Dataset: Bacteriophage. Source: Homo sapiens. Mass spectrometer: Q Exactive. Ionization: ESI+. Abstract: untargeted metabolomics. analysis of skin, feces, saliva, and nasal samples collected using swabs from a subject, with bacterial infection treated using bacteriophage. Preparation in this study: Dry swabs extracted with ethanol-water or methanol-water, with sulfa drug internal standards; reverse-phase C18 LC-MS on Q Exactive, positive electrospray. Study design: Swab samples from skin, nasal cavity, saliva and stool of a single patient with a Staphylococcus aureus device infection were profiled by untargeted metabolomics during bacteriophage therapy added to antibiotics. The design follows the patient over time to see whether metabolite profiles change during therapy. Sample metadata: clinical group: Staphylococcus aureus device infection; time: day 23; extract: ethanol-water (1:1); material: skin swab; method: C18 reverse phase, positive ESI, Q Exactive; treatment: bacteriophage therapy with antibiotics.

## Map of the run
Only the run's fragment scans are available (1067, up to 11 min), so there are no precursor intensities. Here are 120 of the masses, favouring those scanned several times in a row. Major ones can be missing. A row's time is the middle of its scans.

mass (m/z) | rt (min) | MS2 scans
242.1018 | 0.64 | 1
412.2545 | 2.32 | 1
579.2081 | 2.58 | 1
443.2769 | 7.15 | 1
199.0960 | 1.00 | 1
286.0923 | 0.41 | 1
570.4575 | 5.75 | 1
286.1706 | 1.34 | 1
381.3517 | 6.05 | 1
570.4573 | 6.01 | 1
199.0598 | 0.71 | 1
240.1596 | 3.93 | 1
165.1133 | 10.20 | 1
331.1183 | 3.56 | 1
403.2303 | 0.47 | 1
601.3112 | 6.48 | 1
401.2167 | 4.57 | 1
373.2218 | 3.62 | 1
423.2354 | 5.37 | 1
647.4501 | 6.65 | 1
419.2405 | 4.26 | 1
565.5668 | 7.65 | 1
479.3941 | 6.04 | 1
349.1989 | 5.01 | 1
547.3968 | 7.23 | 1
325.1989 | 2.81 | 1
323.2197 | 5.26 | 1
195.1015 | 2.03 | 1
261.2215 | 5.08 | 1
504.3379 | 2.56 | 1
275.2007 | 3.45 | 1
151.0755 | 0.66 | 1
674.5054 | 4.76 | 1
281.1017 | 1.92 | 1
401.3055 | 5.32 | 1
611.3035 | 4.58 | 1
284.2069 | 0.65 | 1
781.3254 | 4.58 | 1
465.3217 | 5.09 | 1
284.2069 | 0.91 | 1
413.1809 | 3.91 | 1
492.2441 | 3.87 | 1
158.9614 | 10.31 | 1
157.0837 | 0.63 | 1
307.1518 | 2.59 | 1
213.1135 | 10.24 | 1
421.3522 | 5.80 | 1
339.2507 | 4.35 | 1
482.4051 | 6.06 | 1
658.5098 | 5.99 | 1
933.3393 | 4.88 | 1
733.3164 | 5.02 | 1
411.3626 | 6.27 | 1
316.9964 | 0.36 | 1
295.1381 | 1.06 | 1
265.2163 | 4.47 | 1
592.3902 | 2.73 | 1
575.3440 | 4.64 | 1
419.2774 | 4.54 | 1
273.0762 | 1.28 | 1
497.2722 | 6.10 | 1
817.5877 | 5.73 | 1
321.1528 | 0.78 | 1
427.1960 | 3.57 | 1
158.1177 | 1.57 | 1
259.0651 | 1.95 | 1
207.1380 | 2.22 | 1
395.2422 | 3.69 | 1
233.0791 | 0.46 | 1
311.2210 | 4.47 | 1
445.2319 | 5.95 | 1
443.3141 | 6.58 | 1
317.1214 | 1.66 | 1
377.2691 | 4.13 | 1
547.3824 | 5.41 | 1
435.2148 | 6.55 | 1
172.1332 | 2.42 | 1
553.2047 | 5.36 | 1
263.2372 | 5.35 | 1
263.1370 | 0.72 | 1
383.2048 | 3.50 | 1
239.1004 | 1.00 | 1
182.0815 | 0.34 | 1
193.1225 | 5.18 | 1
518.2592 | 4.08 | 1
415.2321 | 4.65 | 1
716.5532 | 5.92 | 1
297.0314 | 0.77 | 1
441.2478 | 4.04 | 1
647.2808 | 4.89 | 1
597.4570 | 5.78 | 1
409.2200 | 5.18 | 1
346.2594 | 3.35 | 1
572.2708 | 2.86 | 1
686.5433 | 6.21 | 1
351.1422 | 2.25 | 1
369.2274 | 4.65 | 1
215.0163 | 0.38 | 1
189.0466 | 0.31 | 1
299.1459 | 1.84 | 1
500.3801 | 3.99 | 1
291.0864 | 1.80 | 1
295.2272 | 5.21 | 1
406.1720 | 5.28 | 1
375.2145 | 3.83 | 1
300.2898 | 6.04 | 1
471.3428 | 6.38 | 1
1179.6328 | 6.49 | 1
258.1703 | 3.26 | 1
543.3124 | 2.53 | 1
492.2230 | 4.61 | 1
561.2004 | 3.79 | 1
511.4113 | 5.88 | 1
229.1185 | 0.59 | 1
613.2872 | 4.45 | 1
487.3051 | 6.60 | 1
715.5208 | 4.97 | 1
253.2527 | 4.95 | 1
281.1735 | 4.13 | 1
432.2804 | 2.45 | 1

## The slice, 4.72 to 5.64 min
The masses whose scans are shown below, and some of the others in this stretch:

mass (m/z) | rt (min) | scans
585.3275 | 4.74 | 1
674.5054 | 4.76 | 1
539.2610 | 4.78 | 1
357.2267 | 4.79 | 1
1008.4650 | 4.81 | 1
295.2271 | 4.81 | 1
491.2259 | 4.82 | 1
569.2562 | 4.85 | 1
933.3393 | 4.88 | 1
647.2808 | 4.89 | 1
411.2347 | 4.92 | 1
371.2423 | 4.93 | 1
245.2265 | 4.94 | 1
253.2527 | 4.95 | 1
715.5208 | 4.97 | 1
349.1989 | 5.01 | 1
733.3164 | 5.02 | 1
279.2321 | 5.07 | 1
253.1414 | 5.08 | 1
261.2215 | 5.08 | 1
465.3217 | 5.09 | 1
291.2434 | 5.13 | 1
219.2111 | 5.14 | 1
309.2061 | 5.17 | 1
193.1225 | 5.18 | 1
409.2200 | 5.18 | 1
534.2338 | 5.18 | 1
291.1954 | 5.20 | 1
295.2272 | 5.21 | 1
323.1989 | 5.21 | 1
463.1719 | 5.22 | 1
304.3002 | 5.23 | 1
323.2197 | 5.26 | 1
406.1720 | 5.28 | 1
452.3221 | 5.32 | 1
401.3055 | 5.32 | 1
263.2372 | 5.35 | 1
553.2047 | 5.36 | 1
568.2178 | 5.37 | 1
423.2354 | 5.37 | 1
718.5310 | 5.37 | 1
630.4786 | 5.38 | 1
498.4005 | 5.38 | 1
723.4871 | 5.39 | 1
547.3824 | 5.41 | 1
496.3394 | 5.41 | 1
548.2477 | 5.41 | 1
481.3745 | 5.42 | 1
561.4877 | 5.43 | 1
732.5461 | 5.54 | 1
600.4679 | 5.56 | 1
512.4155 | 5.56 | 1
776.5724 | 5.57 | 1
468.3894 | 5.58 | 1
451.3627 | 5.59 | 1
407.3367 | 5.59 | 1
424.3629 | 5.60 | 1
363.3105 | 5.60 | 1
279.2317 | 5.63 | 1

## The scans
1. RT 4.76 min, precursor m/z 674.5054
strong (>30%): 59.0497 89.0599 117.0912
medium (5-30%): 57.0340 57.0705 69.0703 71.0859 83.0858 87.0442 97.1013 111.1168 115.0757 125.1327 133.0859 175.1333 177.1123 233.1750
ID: Likely PPG (11), CC(O)COC(C)COC(C)COC(C)COC(C)COC(C)COC(C)COC(C)COC(C)COC(C)COC(C)CO (C33H68O12, [M+NH4]+). (p = 0.86). Likely class: Organooxygen compounds.
Candidates for C33H68O12 [M+NH4]+, with the chance of each:
  PPG (11), CC(O)COC(C)COC(C)COC(C)COC(C)COC(C)COC(C)COC(C)COC(C)COC(C)COC(C)CO: 0.86
  something else: 0.14
Peaks:
  57.0340 C3H5O+
  57.0705 C4H9+
  59.0497 C3H7O+
  69.0703 C5H9+
  71.0859 C5H11+
  83.0858 C6H11+
  87.0442 C4H7O2+
  89.0599 C4H9O2+
  97.1013 C7H13+
  111.1168 C8H15+
  115.0757 C6H11O2+
  117.0912 C6H13O2+
  125.1327 C9H17+
  133.0859 C6H13O3+
  175.1333 C9H19O3+
  177.1123 C8H17O4+
  233.1750 C12H25O4+

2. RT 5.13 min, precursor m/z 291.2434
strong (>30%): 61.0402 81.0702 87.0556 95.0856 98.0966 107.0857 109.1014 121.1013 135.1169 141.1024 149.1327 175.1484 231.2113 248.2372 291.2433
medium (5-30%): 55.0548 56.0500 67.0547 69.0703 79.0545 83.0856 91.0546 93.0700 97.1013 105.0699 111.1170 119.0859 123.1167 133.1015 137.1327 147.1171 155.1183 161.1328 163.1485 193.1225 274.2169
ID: Ion formula probably C18H31N2O+. (p = 0.89).
Peaks:
  55.0548 C4H7+
  56.0500 C3H6N+
  67.0547 C5H7+
  69.0703 C5H9+
  79.0545 C6H7+
  81.0702 C6H9+
  83.0856 C6H11+
  87.0556 C3H7N2O+
  91.0546 C7H7+
  93.0700 C7H9+ (C11H22N2O lost)
  95.0856 C7H11+ (C11H20N2O lost)
  97.1013 C7H13+ (C11H18N2O lost)
  98.0966 C6H12N+ (C12H19NO lost)
  105.0699 C8H9+ (C10H22N2O lost)
  107.0857 C8H11+ (C10H20N2O lost)
  109.1014 C8H13+ (C10H18N2O lost)
  111.1170 C8H15+ (C10H16N2O lost)
  119.0859 C9H11+ (C9H20N2O lost)
  121.1013 C9H13+ (C9H18N2O lost)
  123.1167 C9H15+ (C9H16N2O lost)
  133.1015 C10H13+ (C8H18N2O lost)
  135.1169 C10H15+ (C8H16N2O lost)
  137.1327 C10H17+ (C8H14N2O lost)
  141.1024 C7H13N2O+ (C11H18 lost)
  147.1171 C11H15+ (C7H16N2O lost)
  149.1327 C11H17+ (C7H14N2O lost)
  155.1183 C8H15N2O+ (C10H16 lost)
  161.1328 C12H17+ (C6H14N2O lost)
  163.1485 C12H19+ (C6H12N2O lost)
  175.1484 C13H19+ (C5H12N2O lost)
  231.2113 C17H27+ (CH4N2O lost)
  248.2372 C17H30N+ (HNCO lost)
  274.2169 C18H28NO+ (NH3 lost)
  291.2433 precursor

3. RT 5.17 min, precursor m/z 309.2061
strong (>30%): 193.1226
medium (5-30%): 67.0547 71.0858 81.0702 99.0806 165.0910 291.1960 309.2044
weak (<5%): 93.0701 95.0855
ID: A weak lead: FA 18:4;O2, C18H28O4, [M+H]+. (p = 0.67).
Peaks:
  67.0547 C5H7+
  71.0858 C5H11+
  81.0702 C6H9+
  93.0701 C7H9+
  95.0855 C7H11+
  99.0806 C6H11O+
  165.0910 C10H13O2+ (C8H16O2 lost)
  193.1226 C12H17O2+ (C6H12O2 lost)
  291.1960 C18H27O3+ (H2O lost)
  309.2044 precursor

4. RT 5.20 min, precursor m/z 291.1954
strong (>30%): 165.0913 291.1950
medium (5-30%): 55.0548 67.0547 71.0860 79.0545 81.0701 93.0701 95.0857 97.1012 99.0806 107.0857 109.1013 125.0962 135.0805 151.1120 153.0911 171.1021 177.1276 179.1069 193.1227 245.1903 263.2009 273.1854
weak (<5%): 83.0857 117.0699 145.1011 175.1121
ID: Elutes with scan 3, and together they fit one molecule, C18H28O4, as [M+H]+ there and [M+H-H2O]+ here. So this ion is probably C18H27O3+.
Peaks:
  55.0548 C4H7+
  67.0547 C5H7+
  71.0860 C5H11+
  79.0545 C6H7+
  81.0701 C6H9+
  83.0857 C6H11+
  93.0701 C7H9+ (C11H18O3 lost)
  95.0857 C7H11+ (C11H16O3 lost)
  97.1012 C7H13+ (C11H14O3 lost)
  99.0806 C6H11O+ (C12H16O2 lost)
  107.0857 C8H11+ (C10H16O3 lost)
  109.1013 C8H13+ (C10H14O3 lost)
  117.0699 C9H9+ (C9H18O3 lost)
  125.0962 C8H13O+ (C10H14O2 lost)
  135.0805 C9H11O+ (C9H16O2 lost)
  145.1011 C11H13+ (C7H14O3 lost)
  151.1120 C10H15O+ (C8H12O2 lost)
  153.0911 C9H13O2+ (C9H14O lost)
  165.0913 C10H13O2+ (C8H14O lost)
  171.1021 C9H15O3+ (C9H12 lost)
  175.1121 C12H15O+ (C6H12O2 lost)
  177.1276 C12H17O+ (C6H10O2 lost)
  179.1069 C11H15O2+ (C7H12O lost)
  193.1227 C12H17O2+ (C6H10O lost)
  245.1903 C17H25O+ (CH2O2 lost)
  263.2009 C17H27O2+ (CO lost)
  273.1854 C18H25O2+ (H2O lost)
  291.1950 precursor

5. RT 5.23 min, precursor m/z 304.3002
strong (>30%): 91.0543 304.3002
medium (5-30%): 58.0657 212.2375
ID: [M]+ of C21H38N: Benzododecinium, CCCCCCCCCCCC[N+](C)(C)Cc1ccccc1, or an isomer much like it. (p = 0.97). Likely class: Benzene and substituted derivatives.
Peaks:
  58.0657 C3H8N+
  91.0543 C7H7+
  212.2375 C14H30N+ (C7H8 lost)
  304.3002 precursor

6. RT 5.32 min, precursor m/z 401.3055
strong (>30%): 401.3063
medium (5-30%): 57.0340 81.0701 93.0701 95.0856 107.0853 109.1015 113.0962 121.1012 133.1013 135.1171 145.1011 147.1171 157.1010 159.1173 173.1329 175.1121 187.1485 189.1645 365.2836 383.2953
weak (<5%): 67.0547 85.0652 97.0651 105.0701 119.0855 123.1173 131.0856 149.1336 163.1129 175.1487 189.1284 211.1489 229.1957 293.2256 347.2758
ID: The ion is C26H41O3+. (p = 1.00). Likely class: Steroids and steroid derivatives.
Candidates for C26H40O3 [M+H]+, with the chance of each:
  CCC(=O)CCC(C)C1CCC2C3CCC4=CC(=O)CCC4(C)C3(O)CCC12C: 0.07
  CCC(=O)CCC(C)C1CCC2C3C(=O)C=C4CC(O)CCC4(C)C3CCC12C (in silico): 0.06
  something else: 0.87
Peaks:
  57.0340 C3H5O+
  67.0547 C5H7+
  81.0701 C6H9+
  85.0652 C5H9O+
  93.0701 C7H9+
  95.0856 C7H11+
  97.0651 C6H9O+
  105.0701 C8H9+
  107.0853 C8H11+
  109.1015 C8H13+
  113.0962 C7H13O+
  119.0855 C9H11+
  121.1012 C9H13+
  123.1173 C9H15+
  131.0856 C10H11+
  133.1013 C10H13+
  135.1171 C10H15+
  145.1011 C11H13+
  147.1171 C11H15+
  149.1336 C11H17+
  157.1010 C12H13+
  159.1173 C12H15+
  173.1329 C13H17+
  175.1121 C12H15O+
  175.1487 C13H19+
  187.1485 C14H19+
  189.1284 C13H17O+
  189.1645 C14H21+
  211.1489 C16H19+ (C10H22O3 lost)
  229.1957 C17H25+ (C9H16O3 lost)
  365.2836 C26H37O+ (2 H2O lost)
  383.2953 C26H39O2+ (H2O lost)
  401.3063 precursor

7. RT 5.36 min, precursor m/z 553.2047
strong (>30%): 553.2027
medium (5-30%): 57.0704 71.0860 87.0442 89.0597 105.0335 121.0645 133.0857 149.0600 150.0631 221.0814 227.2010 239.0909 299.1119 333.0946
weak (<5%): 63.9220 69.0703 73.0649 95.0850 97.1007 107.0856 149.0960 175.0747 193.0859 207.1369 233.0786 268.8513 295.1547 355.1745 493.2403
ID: C28H34NaO10+; most likely C28H34O10 as [M+Na]+. No structure assigned. (p = 0.90). Likely class: Benzene and substituted derivatives. Another ion of the same compound would help confirm this.
Peaks:
  57.0704 C4H9+
  69.0703 C5H9+
  71.0860 C5H11+
  73.0649 C4H9O+
  87.0442 C4H7O2+
  89.0597 C4H9O2+
  95.0850 C7H11+
  97.1007 C7H13+
  105.0335 C7H5O+
  107.0856 C8H11+
  121.0645 C8H9O+
  133.0857 C6H13O3+
  149.0600 C9H9O2+
  149.0960 C10H13O+
  175.0747 C11H11O2+
  193.0859 C11H13O3+
  221.0814 C12H13O4+
  227.2010 C14H27O2+
  233.0786 C11H14NaO4+
  239.0909 C12H15O5+
  295.1547 C16H23O5+
  299.1119 C14H19O7+
  333.0946 C15H18NaO7+
  355.1745 C18H27O7+ (C10H7NaO3 lost)
  553.2027 precursor

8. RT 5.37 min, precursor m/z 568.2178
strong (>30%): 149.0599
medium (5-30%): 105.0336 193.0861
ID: C30H34NO10+; most likely C30H30O10 as [M+NH4]+. No structure assigned. (p = 0.99).
Candidates for C30H30O10 [M+NH4]+, with the chance of each:
  O=C(OCCOCCOC(=O)c1ccccc1C(=O)OCCOCCOC(=O)c1ccccc1)c1ccccc1 (in silico): 0.19
  something else: 0.81
Peaks:
  105.0336 C7H5O+
  149.0599 C9H9O2+
  193.0861 C11H13O3+

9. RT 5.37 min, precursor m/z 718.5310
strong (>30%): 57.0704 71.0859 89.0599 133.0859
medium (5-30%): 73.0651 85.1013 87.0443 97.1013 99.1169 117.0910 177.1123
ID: C35H76NO13+; most likely C35H72O13 as [M+NH4]+. No structure assigned. (p = 0.99). Likely class: Organooxygen compounds.
Candidates for C35H72O13 [M+NH4]+, with the chance of each:
  CCCCCCCCCCCOCCOCCOCCOCCOCCOCCOCCOCCOCCOCCOCCOCCO: 0.48
  something else: 0.52
Peaks:
  57.0704 C4H9+
  71.0859 C5H11+
  73.0651 C4H9O+
  85.1013 C6H13+
  87.0443 C4H7O2+
  89.0599 C4H9O2+
  97.1013 C7H13+
  99.1169 C7H15+
  117.0910 C6H13O2+
  133.0859 C6H13O3+
  177.1123 C8H17O4+

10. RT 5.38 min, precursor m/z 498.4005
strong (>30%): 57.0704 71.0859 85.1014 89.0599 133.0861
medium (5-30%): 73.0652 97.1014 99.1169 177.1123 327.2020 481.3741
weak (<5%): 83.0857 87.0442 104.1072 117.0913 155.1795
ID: [M+NH4]+ of C25H52O8; a weak lead is CCCCCCCCCCCOCCOCCOCCOCCOCCOCCOCCO or something close to it. (p = 0.52). Likely class: Organooxygen compounds.
Peaks:
  57.0704 C4H9+
  71.0859 C5H11+
  73.0652 C4H9O+
  83.0857 C6H11+
  85.1014 C6H13+
  87.0442 C4H7O2+
  89.0599 C4H9O2+
  97.1014 C7H13+
  99.1169 C7H15+
  117.0913 C6H13O2+
  133.0861 C6H13O3+
  155.1795 C11H23+
  177.1123 C8H17O4+
  327.2020 C14H31O8+ (C11H25N lost)
  481.3741 C25H53O8+ (NH3 lost)

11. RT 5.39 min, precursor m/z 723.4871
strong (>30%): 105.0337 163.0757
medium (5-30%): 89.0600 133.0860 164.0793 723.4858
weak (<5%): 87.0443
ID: Comes out with scan 9, and together they fit one molecule, C35H72O13, as [M+NH4]+ there and [M+Na]+ here. So this ion is probably C35H72NaO13+.
Peaks:
  87.0443 C4H7O2+
  89.0600 C4H9O2+
  105.0337 C7H5O+
  133.0860 C6H13O3+
  163.0757 C10H11O2+
  723.4858 precursor

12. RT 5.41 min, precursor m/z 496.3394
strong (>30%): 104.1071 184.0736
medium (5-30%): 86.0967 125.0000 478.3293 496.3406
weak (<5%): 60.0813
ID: LPC 16:0, C24H50NO7P, [M+H]+; lysophosphatidylcholine by its class-specific fragments. Branching and the place of the chain on the backbone are not determined.
Peaks:
  60.0813 C3H10N+
  86.0967 C5H12N+
  104.1071 C5H14NO+
  125.0000 C2H6O4P+
  184.0736 C5H15NO4P+
  478.3293 C24H49NO6P+ (H2O lost)
  496.3406 precursor

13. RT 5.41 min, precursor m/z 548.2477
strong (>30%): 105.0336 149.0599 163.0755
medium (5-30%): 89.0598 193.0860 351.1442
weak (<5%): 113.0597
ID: Elutes with scan 7, and together they fit one molecule, C28H34O10, as [M+Na]+ there and [M+NH4]+ here. That would make the ion C28H38NO10+.
Peaks:
  89.0598 C4H9O2+
  105.0336 C7H5O+
  113.0597 C6H9O2+
  149.0599 C9H9O2+
  163.0755 C10H11O2+
  193.0860 C11H13O3+
  351.1442 C18H23O7+ (C10H15NO3 lost)

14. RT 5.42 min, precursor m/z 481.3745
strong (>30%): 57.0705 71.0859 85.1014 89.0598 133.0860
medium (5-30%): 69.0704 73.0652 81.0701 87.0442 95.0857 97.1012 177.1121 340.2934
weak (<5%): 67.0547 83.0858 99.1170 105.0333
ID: Appears at about the same time as scan 10, and together they fit one molecule, C25H52O8, as [M+NH4]+ there and [M+H]+ here. So this ion is probably C25H53O8+.
Peaks:
  57.0705 C4H9+
  67.0547 C5H7+
  69.0704 C5H9+
  71.0859 C5H11+
  73.0652 C4H9O+
  81.0701 C6H9+
  83.0858 C6H11+
  85.1014 C6H13+
  87.0442 C4H7O2+
  89.0598 C4H9O2+
  95.0857 C7H11+
  97.1012 C7H13+
  99.1170 C7H15+
  105.0333 C7H5O+
  133.0860 C6H13O3+
  177.1121 C8H17O4+

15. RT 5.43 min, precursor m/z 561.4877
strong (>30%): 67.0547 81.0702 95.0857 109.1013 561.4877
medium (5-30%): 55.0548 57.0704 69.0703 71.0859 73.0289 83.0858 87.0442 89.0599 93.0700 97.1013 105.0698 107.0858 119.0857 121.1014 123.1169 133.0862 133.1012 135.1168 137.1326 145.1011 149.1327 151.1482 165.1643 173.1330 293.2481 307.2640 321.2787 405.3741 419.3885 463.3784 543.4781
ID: The ion is C36H65O4+. (p = 1.00).
Peaks:
  55.0548 C4H7+
  57.0704 C4H9+
  67.0547 C5H7+
  69.0703 C5H9+
  71.0859 C5H11+
  73.0289 C3H5O2+
  81.0702 C6H9+
  83.0858 C6H11+
  87.0442 C4H7O2+
  93.0700 C7H9+
  95.0857 C7H11+
  97.1013 C7H13+
  105.0698 C8H9+
  107.0858 C8H11+
  109.1013 C8H13+
  119.0857 C9H11+
  121.1014 C9H13+
  123.1169 C9H15+
  133.1012 C10H13+
  135.1168 C10H15+
  137.1326 C10H17+
  145.1011 C11H13+
  149.1327 C11H17+
  151.1482 C11H19+
  165.1643 C12H21+
  173.1330 C13H17+
  293.2481 C19H33O2+
  307.2640 C20H35O2+
  321.2787 C21H37O2+
  405.3741 C27H49O2+ (C9H16O2 lost)
  419.3885 C28H51O2+ (C8H14O2 lost)
  463.3784 C29H51O4+ (C7H14 lost)
  543.4781 C36H63O3+ (H2O lost)
  561.4877 precursor

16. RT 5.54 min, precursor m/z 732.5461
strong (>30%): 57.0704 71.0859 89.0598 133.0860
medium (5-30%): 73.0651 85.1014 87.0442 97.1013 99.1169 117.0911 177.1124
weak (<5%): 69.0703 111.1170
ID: C36H78NO13+; most likely C36H74O13 as [M+NH4]+. No structure assigned. (p = 0.91). Likely class: Organooxygen compounds.
Candidates for C36H74O13 [M+NH4]+, with the chance of each:
  CCCCCCCCCCCCOCCOCCOCCOCCOCCOCCOCCOCCOCCOCCOCCOCCO: 0.46
  something else: 0.54
Peaks:
  57.0704 C4H9+
  69.0703 C5H9+
  71.0859 C5H11+
  73.0651 C4H9O+
  85.1014 C6H13+
  87.0442 C4H7O2+
  89.0598 C4H9O2+
  97.1013 C7H13+
  99.1169 C7H15+
  111.1170 C8H15+
  117.0911 C6H13O2+
  133.0860 C6H13O3+
  177.1124 C8H17O4+

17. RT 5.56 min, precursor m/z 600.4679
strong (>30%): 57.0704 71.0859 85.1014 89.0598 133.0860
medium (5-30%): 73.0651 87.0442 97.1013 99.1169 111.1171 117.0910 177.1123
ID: Putatively Polidocanol (C30H62O10, [M+NH4]+): CCCCCCCCCCCCOCCOCCOCCOCCOCCOCCOCCOCCOCCO Chain isomers are possible. Belongs to Organic oxygen compounds / Organooxygen compounds.
Peaks:
  57.0704 C4H9+
  71.0859 C5H11+
  73.0651 C4H9O+
  85.1014 C6H13+
  87.0442 C4H7O2+
  89.0598 C4H9O2+
  97.1013 C7H13+
  99.1169 C7H15+
  111.1171 C8H15+
  117.0910 C6H13O2+
  133.0860 C6H13O3+
  177.1123 C8H17O4+

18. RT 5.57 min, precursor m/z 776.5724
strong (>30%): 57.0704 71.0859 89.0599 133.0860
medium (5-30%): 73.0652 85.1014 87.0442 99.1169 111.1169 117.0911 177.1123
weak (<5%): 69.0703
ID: C38H82NO14+; most likely C38H78O14 as [M+NH4]+. No structure assigned. (p = 0.93). Likely class: Organooxygen compounds.
Candidates for C38H78O14 [M+NH4]+, with the chance of each:
  CCCCCCCCCCCCOCCOCCOCCOCCOCCOCCOCCOCCOCCOCCOCCOCCOCCO: 0.47
  something else: 0.53
Peaks:
  57.0704 C4H9+
  69.0703 C5H9+
  71.0859 C5H11+
  73.0652 C4H9O+
  85.1014 C6H13+
  87.0442 C4H7O2+
  89.0599 C4H9O2+
  99.1169 C7H15+
  111.1169 C8H15+
  117.0911 C6H13O2+
  133.0860 C6H13O3+
  177.1123 C8H17O4+

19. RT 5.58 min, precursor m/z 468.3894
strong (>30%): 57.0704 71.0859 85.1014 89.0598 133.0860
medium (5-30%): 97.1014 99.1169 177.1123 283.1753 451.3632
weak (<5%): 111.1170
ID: [M+NH4]+ of C24H50O7; a weak lead is Hexaethylene glycol monododecyl ether, CCCCCCCCCCCCOCCOCCOCCOCCOCCOCCO or something close to it. (p = 0.57). Likely class: Organooxygen compounds.
Peaks:
  57.0704 C4H9+
  71.0859 C5H11+
  85.1014 C6H13+
  97.1014 C7H13+
  99.1169 C7H15+
  111.1170 C8H15+
  283.1753 C12H27O7+ (C12H27N lost)
  451.3632 C24H51O7+ (NH3 lost)

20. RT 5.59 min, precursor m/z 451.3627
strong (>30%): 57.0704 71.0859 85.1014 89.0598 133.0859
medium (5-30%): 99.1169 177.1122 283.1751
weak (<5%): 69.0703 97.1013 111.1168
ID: Elutes with scan 19, and together they fit one molecule, C24H50O7, as [M+NH4]+ there and [M+H]+ here. That would make the ion C24H51O7+.
Peaks:
  57.0704 C4H9+
  69.0703 C5H9+
  71.0859 C5H11+
  85.1014 C6H13+
  97.1013 C7H13+
  99.1169 C7H15+
  111.1168 C8H15+
  283.1751 C12H27O7+ (C12H24 lost)

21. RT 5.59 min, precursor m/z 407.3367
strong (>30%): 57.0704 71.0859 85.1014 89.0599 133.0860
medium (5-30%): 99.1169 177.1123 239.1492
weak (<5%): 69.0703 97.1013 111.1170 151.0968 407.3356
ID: C22H46O6, seen as [M+H]+. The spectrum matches Laureth-5, CCCCCCCCCCCCOCCOCCOCCOCCOCCO (MSI level 2). Branching and double-bond position are not determined by this spectrum. Class: Organic oxygen compounds > Organooxygen compounds.
Peaks:
  57.0704 C4H9+
  69.0703 C5H9+
  71.0859 C5H11+
  85.1014 C6H13+
  97.1013 C7H13+
  99.1169 C7H15+
  111.1170 C8H15+
  151.0968 C6H15O4+
  239.1492 C10H23O6+ (C12H24 lost)
  407.3356 precursor

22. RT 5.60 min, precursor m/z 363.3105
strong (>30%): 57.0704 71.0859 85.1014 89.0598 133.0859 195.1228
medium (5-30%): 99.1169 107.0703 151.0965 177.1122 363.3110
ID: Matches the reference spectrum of 3,6,9,12-Tetraoxatetracosan-1-ol. Formula C20H42O5, ion [M+H]+, structure CCCCCCCCCCCCOCCOCCOCCOCCO. Chain isomers are possible.
Peaks:
  57.0704 C4H9+
  71.0859 C5H11+
  85.1014 C6H13+
  99.1169 C7H15+
  107.0703 C4H11O3+
  151.0965 C6H15O4+
  195.1228 C8H19O5+ (C12H24 lost)
  363.3110 precursor

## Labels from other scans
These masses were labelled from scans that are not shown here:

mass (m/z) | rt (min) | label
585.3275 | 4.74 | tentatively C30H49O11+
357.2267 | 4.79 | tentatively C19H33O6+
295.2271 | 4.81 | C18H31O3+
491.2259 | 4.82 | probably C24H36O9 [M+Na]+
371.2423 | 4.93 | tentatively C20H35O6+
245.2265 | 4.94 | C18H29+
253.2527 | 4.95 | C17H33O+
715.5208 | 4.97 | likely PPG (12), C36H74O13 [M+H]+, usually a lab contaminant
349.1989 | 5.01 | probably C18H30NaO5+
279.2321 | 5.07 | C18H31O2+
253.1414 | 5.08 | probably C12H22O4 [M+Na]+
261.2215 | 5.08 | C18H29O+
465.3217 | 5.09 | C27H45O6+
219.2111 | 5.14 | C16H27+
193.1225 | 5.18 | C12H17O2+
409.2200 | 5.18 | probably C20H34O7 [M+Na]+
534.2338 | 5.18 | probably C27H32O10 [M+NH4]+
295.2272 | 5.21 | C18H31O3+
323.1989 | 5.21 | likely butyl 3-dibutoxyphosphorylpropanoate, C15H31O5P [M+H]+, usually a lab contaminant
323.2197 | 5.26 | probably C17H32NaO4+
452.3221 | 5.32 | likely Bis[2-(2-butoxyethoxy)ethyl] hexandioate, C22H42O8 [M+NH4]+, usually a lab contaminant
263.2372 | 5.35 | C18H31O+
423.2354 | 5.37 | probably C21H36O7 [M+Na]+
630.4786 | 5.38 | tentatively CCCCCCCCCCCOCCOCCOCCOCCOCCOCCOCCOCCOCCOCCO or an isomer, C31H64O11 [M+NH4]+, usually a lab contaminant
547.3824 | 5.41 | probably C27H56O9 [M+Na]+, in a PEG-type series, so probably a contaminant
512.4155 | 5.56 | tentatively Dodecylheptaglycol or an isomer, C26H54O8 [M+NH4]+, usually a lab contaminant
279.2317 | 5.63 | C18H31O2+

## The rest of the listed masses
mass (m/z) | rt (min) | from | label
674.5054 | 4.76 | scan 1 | likely PPG (11), C33H68O12 [M+NH4]+, usually a lab contaminant
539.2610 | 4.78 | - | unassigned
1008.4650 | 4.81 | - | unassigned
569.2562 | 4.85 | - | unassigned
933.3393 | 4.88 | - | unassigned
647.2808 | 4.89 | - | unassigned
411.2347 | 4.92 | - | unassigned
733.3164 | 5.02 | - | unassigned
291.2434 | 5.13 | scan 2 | tentatively C18H31N2O+
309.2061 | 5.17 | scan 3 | tentatively FA 18:4;O2, C18H28O4 [M+H]+
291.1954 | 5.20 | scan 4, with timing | probably [M+H-H2O]+ of the molecule that gives 309.2061 (tentatively FA 18:4;O2)
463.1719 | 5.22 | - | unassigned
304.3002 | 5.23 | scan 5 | Benzododecinium or an isomer, C21H38N [M]+, usually a lab contaminant
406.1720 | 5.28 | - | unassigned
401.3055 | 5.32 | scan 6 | C26H41O3+
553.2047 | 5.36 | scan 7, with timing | probably [M+Na]+ of the molecule that gives 548.2477 (C28H34O10)
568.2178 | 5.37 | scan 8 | probably C30H30O10 [M+NH4]+
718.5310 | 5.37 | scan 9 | probably C35H72O13 [M+NH4]+, in a PEG-type series, so probably a contaminant
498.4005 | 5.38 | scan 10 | tentatively CCCCCCCCCCCOCCOCCOCCOCCOCCOCCOCCO or an isomer, C25H52O8 [M+NH4]+, usually a lab contaminant
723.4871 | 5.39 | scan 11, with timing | probably [M+Na]+ of the molecule that gives 718.5310 (C35H72O13), in a PEG-type series, so probably a contaminant
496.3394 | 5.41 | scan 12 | LPC 16:0, C24H50NO7P [M+H]+
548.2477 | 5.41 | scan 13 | probably C28H34O10 [M+NH4]+
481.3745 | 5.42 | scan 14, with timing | probably [M+H]+ of the molecule that gives 498.4005 (tentatively CCCCCCCCCCCOCCOCCOCCOCCOCCOCCOCCO or an isomer), usually a lab contaminant
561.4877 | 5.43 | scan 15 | C36H65O4+
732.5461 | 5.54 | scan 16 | probably C36H74O13 [M+NH4]+, in a PEG-type series, so probably a contaminant
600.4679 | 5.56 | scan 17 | putatively Polidocanol or an isomer, C30H62O10 [M+NH4]+, usually a lab contaminant
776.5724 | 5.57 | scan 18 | probably C38H78O14 [M+NH4]+, in a PEG-type series, so probably a contaminant
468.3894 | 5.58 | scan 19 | tentatively Hexaethylene glycol monododecyl ether or an isomer, C24H50O7 [M+NH4]+, usually a lab contaminant
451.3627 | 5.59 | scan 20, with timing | probably [M+H]+ of the molecule that gives 468.3894 (tentatively Hexaethylene glycol monododecyl ether or an isomer), usually a lab contaminant
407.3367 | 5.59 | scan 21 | putatively Laureth-5 or an isomer, C22H46O6 [M+H]+, usually a lab contaminant
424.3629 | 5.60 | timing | probably [M+NH4]+ of the molecule that gives 407.3367 (putatively Laureth-5 or an isomer), usually a lab contaminant
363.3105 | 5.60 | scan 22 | putatively 3,6,9,12-Tetraoxatetracosan-1-ol or an isomer, C20H42O5 [M+H]+, usually a lab contaminant

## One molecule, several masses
- At 5.17 min, 2 masses probably come from one molecule, tentatively FA 18:4;O2 (C18H28O4): 309.2061 [M+H]+ and 291.1954 [M+H-H2O]+.
- At 5.37 min, 2 masses probably come from one molecule, C35H72O13, in a PEG-type series, so probably a contaminant: 718.5310 [M+NH4]+ and 723.4871 [M+Na]+.
- At 5.38 min, 2 masses probably come from one molecule, tentatively CCCCCCCCCCCOCCOCCOCCOCCOCCOCCOCCO or an isomer (C25H52O8), usually a lab contaminant: 498.4005 [M+NH4]+ and 481.3745 [M+H]+.
- At 5.41 min, 2 masses probably come from one molecule, C28H34O10: 548.2477 [M+NH4]+ and 553.2047 [M+Na]+.
- At 5.58 min, 2 masses probably come from one molecule, tentatively Hexaethylene glycol monododecyl ether or an isomer (C24H50O7), usually a lab contaminant: 468.3894 [M+NH4]+ and 451.3627 [M+H]+.
- At 5.59 min, 2 masses probably come from one molecule, putatively Laureth-5 or an isomer (C22H46O6), usually a lab contaminant: 407.3367 [M+H]+ and 424.3629 [M+NH4]+.